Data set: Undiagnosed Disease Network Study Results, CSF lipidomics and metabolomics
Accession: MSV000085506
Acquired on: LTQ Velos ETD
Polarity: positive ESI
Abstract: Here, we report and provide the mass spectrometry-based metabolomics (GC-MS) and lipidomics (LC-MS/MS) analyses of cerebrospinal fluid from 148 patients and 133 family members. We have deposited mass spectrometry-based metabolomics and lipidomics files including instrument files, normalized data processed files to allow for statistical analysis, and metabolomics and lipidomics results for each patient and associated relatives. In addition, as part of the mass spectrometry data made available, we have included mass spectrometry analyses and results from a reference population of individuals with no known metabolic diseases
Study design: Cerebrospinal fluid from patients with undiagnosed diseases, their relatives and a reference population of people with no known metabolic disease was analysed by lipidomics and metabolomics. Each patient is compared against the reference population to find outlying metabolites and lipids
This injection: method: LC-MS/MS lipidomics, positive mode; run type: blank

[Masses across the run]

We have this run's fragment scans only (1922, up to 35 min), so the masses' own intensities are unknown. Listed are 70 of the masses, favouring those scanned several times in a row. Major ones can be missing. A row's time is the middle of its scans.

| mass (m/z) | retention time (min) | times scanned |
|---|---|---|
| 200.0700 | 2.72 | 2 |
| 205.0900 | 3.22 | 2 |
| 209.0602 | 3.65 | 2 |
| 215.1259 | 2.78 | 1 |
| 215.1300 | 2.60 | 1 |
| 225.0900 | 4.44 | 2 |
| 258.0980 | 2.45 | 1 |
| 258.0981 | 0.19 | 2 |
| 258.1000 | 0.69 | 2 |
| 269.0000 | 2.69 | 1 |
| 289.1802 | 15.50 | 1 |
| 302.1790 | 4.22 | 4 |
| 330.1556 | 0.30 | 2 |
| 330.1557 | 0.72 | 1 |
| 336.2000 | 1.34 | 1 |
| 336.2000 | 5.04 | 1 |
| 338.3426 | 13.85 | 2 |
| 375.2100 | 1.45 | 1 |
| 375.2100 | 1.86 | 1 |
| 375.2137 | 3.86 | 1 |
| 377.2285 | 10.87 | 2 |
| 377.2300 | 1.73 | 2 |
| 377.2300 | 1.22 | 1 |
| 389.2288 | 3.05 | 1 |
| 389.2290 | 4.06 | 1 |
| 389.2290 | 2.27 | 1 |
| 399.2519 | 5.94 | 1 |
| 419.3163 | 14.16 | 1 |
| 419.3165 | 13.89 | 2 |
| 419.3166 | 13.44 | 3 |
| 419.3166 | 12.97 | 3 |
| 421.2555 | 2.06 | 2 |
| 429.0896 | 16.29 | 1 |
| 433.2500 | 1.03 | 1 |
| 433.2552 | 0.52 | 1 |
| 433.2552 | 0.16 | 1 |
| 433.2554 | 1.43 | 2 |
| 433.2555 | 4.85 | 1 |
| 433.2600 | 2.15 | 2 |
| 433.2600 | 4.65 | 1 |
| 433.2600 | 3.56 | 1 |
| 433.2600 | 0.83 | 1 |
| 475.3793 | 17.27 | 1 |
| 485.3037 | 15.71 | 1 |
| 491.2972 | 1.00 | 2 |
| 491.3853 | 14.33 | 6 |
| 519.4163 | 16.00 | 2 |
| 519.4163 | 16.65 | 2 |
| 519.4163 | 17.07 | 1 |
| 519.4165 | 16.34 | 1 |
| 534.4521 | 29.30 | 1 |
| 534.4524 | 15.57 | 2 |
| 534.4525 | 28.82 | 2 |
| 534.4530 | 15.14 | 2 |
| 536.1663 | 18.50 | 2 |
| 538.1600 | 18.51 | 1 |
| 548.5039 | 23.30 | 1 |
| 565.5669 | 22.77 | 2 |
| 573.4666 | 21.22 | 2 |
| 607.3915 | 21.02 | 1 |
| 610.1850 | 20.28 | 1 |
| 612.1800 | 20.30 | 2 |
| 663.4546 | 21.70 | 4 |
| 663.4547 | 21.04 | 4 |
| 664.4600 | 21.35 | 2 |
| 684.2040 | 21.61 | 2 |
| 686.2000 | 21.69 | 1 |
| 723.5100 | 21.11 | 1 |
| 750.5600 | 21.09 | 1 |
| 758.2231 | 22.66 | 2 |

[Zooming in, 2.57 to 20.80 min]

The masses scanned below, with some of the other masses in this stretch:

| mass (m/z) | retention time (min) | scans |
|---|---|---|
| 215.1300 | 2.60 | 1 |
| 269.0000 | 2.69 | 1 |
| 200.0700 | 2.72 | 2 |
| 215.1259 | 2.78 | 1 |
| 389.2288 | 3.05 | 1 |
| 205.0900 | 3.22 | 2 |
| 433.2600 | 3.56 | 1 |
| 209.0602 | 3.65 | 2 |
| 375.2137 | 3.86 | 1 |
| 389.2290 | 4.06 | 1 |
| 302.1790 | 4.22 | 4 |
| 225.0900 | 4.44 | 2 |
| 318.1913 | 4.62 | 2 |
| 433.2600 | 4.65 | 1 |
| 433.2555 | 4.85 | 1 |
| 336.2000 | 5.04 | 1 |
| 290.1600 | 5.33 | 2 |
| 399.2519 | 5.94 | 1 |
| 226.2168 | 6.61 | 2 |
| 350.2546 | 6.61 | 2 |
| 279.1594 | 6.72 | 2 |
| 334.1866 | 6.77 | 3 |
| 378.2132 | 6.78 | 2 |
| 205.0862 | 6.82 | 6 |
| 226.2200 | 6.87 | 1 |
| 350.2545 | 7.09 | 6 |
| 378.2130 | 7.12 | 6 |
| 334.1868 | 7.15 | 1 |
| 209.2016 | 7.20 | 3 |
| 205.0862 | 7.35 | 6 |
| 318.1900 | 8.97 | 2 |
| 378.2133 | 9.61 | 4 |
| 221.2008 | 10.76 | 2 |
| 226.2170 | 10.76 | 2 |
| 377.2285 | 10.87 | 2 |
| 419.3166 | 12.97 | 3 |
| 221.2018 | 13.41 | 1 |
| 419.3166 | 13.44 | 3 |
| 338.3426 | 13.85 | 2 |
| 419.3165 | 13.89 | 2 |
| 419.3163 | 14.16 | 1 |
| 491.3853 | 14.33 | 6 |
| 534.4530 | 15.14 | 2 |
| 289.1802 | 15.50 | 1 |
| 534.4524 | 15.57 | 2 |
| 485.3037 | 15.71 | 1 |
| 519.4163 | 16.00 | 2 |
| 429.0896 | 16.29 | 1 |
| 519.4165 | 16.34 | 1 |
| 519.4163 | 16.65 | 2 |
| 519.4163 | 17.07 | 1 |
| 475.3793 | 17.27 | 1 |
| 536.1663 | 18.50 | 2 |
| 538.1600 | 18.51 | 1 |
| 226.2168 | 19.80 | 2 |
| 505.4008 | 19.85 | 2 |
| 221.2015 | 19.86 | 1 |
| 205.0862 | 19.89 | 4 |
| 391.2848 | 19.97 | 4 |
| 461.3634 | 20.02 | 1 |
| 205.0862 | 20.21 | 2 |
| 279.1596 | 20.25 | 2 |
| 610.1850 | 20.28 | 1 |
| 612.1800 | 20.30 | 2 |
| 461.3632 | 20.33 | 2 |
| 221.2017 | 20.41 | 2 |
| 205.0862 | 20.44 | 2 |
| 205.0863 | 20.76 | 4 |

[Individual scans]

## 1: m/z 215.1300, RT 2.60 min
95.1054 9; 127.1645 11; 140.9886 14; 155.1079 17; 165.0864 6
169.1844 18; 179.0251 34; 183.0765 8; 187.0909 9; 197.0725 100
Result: Mass differences fit C2H4O2 to 155.1079. Low-mass fragments fit 155.1079 C9H15O2+.

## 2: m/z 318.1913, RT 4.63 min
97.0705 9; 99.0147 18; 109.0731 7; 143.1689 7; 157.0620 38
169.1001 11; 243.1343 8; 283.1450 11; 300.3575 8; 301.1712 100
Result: Ion formula C15H28NO6+; adduct and structure open. A better scan would help confirm this. Much of the strong signal is not assigned to this ion.

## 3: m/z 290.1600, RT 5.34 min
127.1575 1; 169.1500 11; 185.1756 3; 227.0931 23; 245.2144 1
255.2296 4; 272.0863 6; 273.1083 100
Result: Ion formula C13H24NO6+; adduct and structure open. A better scan would help confirm this. Much of the strong signal is not assigned to this ion.

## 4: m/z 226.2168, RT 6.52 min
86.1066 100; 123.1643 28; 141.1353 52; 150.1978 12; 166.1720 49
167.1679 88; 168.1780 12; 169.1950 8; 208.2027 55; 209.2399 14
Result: Tentative composition C14H28NO+.

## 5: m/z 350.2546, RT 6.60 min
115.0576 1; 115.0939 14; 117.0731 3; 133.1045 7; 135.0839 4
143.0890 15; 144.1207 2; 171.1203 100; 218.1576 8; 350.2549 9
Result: Tentative formulas, best first: C18H40NOS2+ 0.14.

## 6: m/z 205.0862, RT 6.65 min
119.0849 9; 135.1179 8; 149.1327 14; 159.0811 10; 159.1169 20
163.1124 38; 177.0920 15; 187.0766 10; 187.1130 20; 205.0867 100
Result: Mass differences fit H2O to 187.0766, CO to 177.0920, CH2O2 to 159.0811, C3H2O3 to 119.0849. Tentative composition C12H13O3+. A better scan would help confirm this.

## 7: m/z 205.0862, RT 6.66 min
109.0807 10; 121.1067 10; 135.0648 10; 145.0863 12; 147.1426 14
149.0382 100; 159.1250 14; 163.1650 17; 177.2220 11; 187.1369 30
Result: Tentative composition C12H13O3+.

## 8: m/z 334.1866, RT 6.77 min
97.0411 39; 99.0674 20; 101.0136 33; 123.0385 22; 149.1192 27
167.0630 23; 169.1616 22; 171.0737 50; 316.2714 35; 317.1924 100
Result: Low-mass fragments fit 97.0411 C4H5N2O+.

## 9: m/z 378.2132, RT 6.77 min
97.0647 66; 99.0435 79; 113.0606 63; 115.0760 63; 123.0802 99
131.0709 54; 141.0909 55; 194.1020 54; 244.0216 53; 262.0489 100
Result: Tentative composition C17H32NO8+. This spectrum alone may not be enough to confirm it. Confidence 0.55.

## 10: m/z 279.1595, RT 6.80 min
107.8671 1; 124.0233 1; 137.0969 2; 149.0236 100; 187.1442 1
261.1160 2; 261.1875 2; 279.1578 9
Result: Tentatively Dibutyl phthalate, CCCCOC(=O)c1ccccc1C(=O)OCCCC or a related isomer (C16H22O4, [M+H]+). Confidence 0.51.

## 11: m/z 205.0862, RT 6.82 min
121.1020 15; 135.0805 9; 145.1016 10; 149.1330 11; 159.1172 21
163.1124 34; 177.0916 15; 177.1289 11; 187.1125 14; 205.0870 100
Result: Mass differences fit CO to 177.0916. Tentative composition C12H13O3+. A better scan would help confirm this.

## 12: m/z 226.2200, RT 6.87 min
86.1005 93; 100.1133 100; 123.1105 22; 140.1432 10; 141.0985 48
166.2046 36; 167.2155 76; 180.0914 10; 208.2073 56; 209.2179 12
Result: No annotation.

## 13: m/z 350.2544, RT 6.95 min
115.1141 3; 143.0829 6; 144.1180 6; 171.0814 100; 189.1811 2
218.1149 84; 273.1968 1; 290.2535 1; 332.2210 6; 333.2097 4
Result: Tentative formulas, best first: C17H36NO6+ 0.48.

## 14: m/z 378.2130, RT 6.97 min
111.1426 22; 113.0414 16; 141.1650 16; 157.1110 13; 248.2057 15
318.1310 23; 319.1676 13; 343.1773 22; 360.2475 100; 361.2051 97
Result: Mass differences fit H2O + NH3 to 343.1773. Low-mass fragments fit 141.1650 C10H21+.

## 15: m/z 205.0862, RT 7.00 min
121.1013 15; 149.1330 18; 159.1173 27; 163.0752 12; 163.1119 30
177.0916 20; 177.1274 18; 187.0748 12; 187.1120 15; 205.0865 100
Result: Mass differences fit H2O to 187.0748, CO to 177.0916, C2H2O to 163.0752. Tentative composition C12H13O3+. A better scan would help confirm this.

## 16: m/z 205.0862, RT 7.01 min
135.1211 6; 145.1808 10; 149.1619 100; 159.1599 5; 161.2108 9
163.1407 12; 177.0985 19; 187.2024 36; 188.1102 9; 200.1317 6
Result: Tentative composition C12H13O3+. A better scan would help confirm this. Much of the strong signal is not assigned to this ion.

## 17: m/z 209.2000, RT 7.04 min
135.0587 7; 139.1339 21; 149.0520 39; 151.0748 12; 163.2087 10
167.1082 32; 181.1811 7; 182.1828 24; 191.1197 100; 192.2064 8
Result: Likely siloxane background ion. A better scan would help confirm this. Confidence 0.93.

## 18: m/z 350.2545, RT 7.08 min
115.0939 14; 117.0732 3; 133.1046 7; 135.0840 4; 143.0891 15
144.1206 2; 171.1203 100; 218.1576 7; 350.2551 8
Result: Tentative formulas, best first: C18H40NOS2+ 0.14.

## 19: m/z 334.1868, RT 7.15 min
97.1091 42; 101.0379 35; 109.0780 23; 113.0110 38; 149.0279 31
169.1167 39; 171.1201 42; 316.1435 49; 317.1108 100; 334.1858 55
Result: Tentative composition C15H28NO7+. A better scan would help confirm this. Much of the strong signal is not assigned to this ion.

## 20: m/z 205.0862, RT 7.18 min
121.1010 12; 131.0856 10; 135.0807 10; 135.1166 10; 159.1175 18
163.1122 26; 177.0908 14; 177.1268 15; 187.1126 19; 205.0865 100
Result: Mass differences fit CO to 177.0908, C2H2O3 to 131.0856. Tentative composition C12H13O3+. A better scan would help confirm this.

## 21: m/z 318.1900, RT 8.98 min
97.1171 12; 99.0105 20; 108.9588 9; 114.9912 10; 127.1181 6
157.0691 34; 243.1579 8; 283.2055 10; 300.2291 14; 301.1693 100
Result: Ion formula C15H28NO6+; adduct and structure open. A better scan would help confirm this. Much of the strong signal is not assigned to this ion.

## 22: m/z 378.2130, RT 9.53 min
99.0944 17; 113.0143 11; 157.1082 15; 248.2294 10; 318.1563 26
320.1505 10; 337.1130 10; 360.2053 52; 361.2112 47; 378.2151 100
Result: Not annotated.

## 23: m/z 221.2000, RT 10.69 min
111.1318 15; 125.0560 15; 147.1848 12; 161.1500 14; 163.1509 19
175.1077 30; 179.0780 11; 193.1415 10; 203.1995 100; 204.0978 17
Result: Tentative composition C14H25N2+. A better scan would help confirm this. Much of the strong signal is not assigned to this ion.

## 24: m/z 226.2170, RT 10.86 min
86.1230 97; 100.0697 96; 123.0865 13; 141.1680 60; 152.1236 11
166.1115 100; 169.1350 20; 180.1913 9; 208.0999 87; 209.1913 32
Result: Mass differences fit NH3 to 209.1913.

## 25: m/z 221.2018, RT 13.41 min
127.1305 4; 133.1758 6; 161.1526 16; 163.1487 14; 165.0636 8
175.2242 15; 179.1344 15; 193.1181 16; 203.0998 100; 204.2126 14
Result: Low-mass fragments fit 163.1487 C12H19+.

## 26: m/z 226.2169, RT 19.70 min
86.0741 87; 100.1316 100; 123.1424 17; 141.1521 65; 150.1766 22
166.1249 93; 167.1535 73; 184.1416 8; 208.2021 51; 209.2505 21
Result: Tentative composition C14H28NO+. Much of the strong signal is not assigned to this ion.

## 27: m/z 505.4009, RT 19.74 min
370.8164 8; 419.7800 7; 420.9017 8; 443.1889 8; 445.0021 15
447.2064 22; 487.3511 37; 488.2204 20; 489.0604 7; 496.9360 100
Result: Tentative composition C30H53N2O4+. A better scan would help confirm this. Much of the strong signal is not assigned to this ion.

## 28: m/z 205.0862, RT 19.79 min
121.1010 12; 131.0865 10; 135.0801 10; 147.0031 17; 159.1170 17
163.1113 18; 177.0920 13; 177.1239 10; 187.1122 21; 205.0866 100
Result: Mass differences fit CO to 177.0920, C2H2O3 to 131.0865. Tentative composition C12H13O3+. A better scan would help confirm this.

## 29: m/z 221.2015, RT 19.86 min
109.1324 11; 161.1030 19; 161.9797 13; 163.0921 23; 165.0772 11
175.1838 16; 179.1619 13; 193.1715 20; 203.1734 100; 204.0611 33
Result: Mass differences fit C2H4 to 193.1715.

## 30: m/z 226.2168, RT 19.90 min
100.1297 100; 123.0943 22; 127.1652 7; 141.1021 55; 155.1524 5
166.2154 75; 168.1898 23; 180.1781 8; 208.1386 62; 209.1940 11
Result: Tentative composition C14H28NO+. A better scan would help confirm this. Much of the strong signal is not assigned to this ion.

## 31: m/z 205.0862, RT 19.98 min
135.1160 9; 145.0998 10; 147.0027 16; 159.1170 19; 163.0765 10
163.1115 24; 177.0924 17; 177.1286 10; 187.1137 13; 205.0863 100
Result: Mass differences fit CO to 177.0924, C2H2O to 163.0765. Tentative composition C12H13O3+. A better scan would help confirm this.

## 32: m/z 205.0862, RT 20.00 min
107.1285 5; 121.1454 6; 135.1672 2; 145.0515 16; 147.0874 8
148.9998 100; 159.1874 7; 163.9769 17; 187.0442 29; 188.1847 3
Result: Tentative composition C12H13O3+. A better scan would help confirm this. Much of the strong signal is not assigned to this ion.

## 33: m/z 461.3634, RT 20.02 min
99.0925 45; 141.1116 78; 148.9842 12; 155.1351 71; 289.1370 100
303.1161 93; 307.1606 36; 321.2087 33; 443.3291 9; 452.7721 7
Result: Tentative composition C29H49O4+. A better scan would help confirm this. Much of the strong signal is not assigned to this ion.

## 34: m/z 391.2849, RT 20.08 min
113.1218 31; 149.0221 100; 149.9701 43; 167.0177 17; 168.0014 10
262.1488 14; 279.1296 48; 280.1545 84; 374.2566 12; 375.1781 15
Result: Tentative composition C24H39O4+. Much of the strong signal is not assigned to this ion.

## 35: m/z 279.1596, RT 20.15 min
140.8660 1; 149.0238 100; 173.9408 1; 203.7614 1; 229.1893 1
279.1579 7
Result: Likely formula C16H22O4 ([M+H]+, ion C16H23O4+). Confidence 0.84. Likely class: Benzene and substituted derivatives.
Ranked candidates for C16H22O4 [M+H]+: 0.26 Dibutyl phthalate, CCCCOC(=O)c1ccccc1C(=O)OCCCC; 0.06 Diisobutyl phthalate, CC(C)COC(=O)c1ccccc1C(=O)OCC(C)C; 0.06 Octyl hydrogen phthalate, CCCCCCCCOC(=O)c1ccccc1C(=O)O; 0.62 other

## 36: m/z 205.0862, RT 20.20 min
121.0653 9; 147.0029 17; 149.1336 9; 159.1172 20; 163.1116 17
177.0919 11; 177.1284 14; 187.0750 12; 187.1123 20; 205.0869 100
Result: Mass differences fit H2O to 187.0750, CO to 177.0919. Tentative composition C12H13O3+. A better scan would help confirm this.

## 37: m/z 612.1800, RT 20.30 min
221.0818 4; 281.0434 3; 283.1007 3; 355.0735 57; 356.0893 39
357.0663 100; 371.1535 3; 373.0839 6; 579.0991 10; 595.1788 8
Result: Likely siloxane background ion. A better scan would help confirm this. Confidence 0.93.

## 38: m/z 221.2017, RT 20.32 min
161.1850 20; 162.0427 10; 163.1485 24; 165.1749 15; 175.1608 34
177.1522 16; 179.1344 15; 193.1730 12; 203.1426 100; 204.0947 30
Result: Mass differences fit C2H6O to 175.1608. Low-mass fragments fit 163.1485 C12H19+.

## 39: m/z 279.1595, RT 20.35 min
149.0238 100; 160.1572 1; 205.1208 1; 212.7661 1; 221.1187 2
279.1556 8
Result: Likely formula C16H22O4 ([M+H]+, ion C16H23O4+). Confidence 0.83.
Ranked candidates for C16H22O4 [M+H]+: 0.26 Dibutyl phthalate, CCCCOC(=O)c1ccccc1C(=O)OCCCC; 0.05 Octyl hydrogen phthalate, CCCCCCCCOC(=O)c1ccccc1C(=O)O; 0.05 Diisobutyl phthalate, CC(C)COC(=O)c1ccccc1C(=O)OCC(C)C; 0.64 other

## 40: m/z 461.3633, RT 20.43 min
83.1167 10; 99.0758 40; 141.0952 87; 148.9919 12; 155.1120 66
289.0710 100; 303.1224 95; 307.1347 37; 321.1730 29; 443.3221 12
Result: Ion formula C29H49O4+; adduct and structure open. A better scan would help confirm this. Much of the strong signal is not assigned to this ion.

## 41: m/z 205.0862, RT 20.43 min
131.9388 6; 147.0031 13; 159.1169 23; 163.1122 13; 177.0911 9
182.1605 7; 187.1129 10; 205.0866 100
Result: Mass differences fit CO to 177.0911. Ion formula C12H13O3+; adduct and structure open. A better scan would help confirm this.

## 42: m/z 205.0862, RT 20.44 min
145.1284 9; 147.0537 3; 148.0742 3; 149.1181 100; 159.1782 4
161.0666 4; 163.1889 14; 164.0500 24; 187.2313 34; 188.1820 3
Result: Tentative composition C12H13O3+. A better scan would help confirm this. Much of the strong signal is not assigned to this ion.

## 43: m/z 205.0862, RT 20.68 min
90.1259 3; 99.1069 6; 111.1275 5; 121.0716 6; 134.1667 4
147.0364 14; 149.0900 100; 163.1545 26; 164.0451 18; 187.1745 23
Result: Tentative composition C12H13O3+. A better scan would help confirm this. Much of the strong signal is not assigned to this ion.

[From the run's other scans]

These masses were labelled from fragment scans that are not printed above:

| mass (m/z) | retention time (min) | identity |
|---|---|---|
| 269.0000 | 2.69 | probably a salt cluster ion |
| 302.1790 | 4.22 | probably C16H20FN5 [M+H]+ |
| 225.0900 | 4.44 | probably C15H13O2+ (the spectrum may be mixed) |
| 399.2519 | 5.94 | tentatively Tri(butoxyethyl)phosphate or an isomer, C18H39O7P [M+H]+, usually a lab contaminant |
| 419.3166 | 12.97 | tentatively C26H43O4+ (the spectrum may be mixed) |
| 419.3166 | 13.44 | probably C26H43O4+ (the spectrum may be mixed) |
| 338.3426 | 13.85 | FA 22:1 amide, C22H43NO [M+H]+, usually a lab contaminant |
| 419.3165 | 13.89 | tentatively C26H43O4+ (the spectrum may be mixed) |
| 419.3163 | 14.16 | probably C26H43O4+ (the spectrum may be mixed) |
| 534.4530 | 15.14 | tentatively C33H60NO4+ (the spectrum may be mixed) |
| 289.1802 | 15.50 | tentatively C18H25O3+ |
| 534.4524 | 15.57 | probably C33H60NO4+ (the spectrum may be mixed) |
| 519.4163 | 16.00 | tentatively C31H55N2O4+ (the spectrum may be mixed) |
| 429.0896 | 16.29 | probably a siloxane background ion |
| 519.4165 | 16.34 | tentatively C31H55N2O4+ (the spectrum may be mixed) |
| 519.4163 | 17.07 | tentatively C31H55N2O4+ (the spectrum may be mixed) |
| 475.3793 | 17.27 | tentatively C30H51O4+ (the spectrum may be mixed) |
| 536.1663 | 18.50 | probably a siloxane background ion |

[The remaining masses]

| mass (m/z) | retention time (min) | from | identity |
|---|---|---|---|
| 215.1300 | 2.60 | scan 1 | not assigned |
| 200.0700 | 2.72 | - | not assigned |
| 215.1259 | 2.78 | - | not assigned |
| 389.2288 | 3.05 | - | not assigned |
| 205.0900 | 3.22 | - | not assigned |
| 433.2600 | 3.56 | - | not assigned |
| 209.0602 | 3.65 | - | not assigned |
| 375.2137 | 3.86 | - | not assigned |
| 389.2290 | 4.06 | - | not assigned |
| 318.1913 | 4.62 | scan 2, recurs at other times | probably C15H28NO6+ (the spectrum may be mixed) (perhaps background, or a peak's tail) |
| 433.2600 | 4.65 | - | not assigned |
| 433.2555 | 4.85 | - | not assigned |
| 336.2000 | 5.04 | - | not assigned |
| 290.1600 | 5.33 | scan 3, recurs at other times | probably C13H24NO6+ (the spectrum may be mixed) (perhaps background, or a peak's tail) |
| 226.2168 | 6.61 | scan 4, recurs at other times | tentatively C14H28NO+ (perhaps background, or a peak's tail) |
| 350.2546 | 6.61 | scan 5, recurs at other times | not assigned (perhaps background, or a peak's tail) |
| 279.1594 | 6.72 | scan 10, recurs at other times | tentatively Dibutyl phthalate or an isomer, C16H22O4 [M+H]+, usually a lab contaminant (perhaps background, or a peak's tail) |
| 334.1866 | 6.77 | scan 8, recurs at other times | not assigned (perhaps background, or a peak's tail) |
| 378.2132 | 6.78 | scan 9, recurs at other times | tentatively C17H32NO8+ (perhaps background, or a peak's tail) |
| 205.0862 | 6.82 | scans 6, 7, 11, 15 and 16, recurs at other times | tentatively C12H13O3+ (perhaps background, or a peak's tail) |
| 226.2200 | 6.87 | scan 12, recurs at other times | not assigned (perhaps background, or a peak's tail) |
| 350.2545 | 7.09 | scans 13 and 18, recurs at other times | not assigned (perhaps background, or a peak's tail) |
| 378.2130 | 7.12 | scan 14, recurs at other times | not assigned (perhaps background, or a peak's tail) |
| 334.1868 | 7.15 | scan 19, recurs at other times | tentatively C15H28NO7+ (the spectrum may be mixed) (perhaps background, or a peak's tail) |
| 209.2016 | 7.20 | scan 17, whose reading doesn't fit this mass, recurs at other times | not assigned (perhaps background, or a peak's tail) |
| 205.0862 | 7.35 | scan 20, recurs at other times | tentatively C12H13O3+ (perhaps background, or a peak's tail) |
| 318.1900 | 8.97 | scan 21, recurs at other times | probably C15H28NO6+ (the spectrum may be mixed) (perhaps background, or a peak's tail) |
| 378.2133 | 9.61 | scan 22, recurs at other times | not assigned (perhaps background, or a peak's tail) |
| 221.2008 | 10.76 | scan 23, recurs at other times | tentatively C14H25N2+ (the spectrum may be mixed) (perhaps background, or a peak's tail) |
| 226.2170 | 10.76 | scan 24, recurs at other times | not assigned (perhaps background, or a peak's tail) |
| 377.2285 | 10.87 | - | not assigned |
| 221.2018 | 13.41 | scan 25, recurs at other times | not assigned (perhaps background, or a peak's tail) |
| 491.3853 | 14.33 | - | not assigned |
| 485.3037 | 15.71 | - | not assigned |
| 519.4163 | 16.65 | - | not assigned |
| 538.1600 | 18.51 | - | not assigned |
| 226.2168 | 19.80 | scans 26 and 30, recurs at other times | tentatively C14H28NO+ (the spectrum may be mixed) (perhaps background, or a peak's tail) |
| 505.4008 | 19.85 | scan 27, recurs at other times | tentatively C30H53N2O4+ (the spectrum may be mixed) (perhaps background, or a peak's tail) |
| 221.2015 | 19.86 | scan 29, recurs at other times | not assigned (perhaps background, or a peak's tail) |
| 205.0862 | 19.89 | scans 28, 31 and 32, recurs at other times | tentatively C12H13O3+ (perhaps background, or a peak's tail) |
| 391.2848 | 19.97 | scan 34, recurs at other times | tentatively C24H39O4+ (the spectrum may be mixed) (perhaps background, or a peak's tail) |
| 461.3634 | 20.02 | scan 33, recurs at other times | tentatively C29H49O4+ (the spectrum may be mixed) (perhaps background, or a peak's tail) |
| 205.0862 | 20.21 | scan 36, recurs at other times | tentatively C12H13O3+ (perhaps background, or a peak's tail) |
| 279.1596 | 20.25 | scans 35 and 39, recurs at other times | probably C16H22O4 [M+H]+ (perhaps background, or a peak's tail) |
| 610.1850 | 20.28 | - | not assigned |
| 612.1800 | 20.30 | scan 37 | probably a siloxane background ion |
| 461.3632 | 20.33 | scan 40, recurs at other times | probably C29H49O4+ (the spectrum may be mixed) (perhaps background, or a peak's tail) |
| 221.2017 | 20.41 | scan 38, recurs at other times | not assigned (perhaps background, or a peak's tail) |
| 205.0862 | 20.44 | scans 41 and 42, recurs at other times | probably C12H13O3+ (perhaps background, or a peak's tail) |
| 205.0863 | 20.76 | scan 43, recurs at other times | tentatively C12H13O3+ (the spectrum may be mixed) (perhaps background, or a peak's tail) |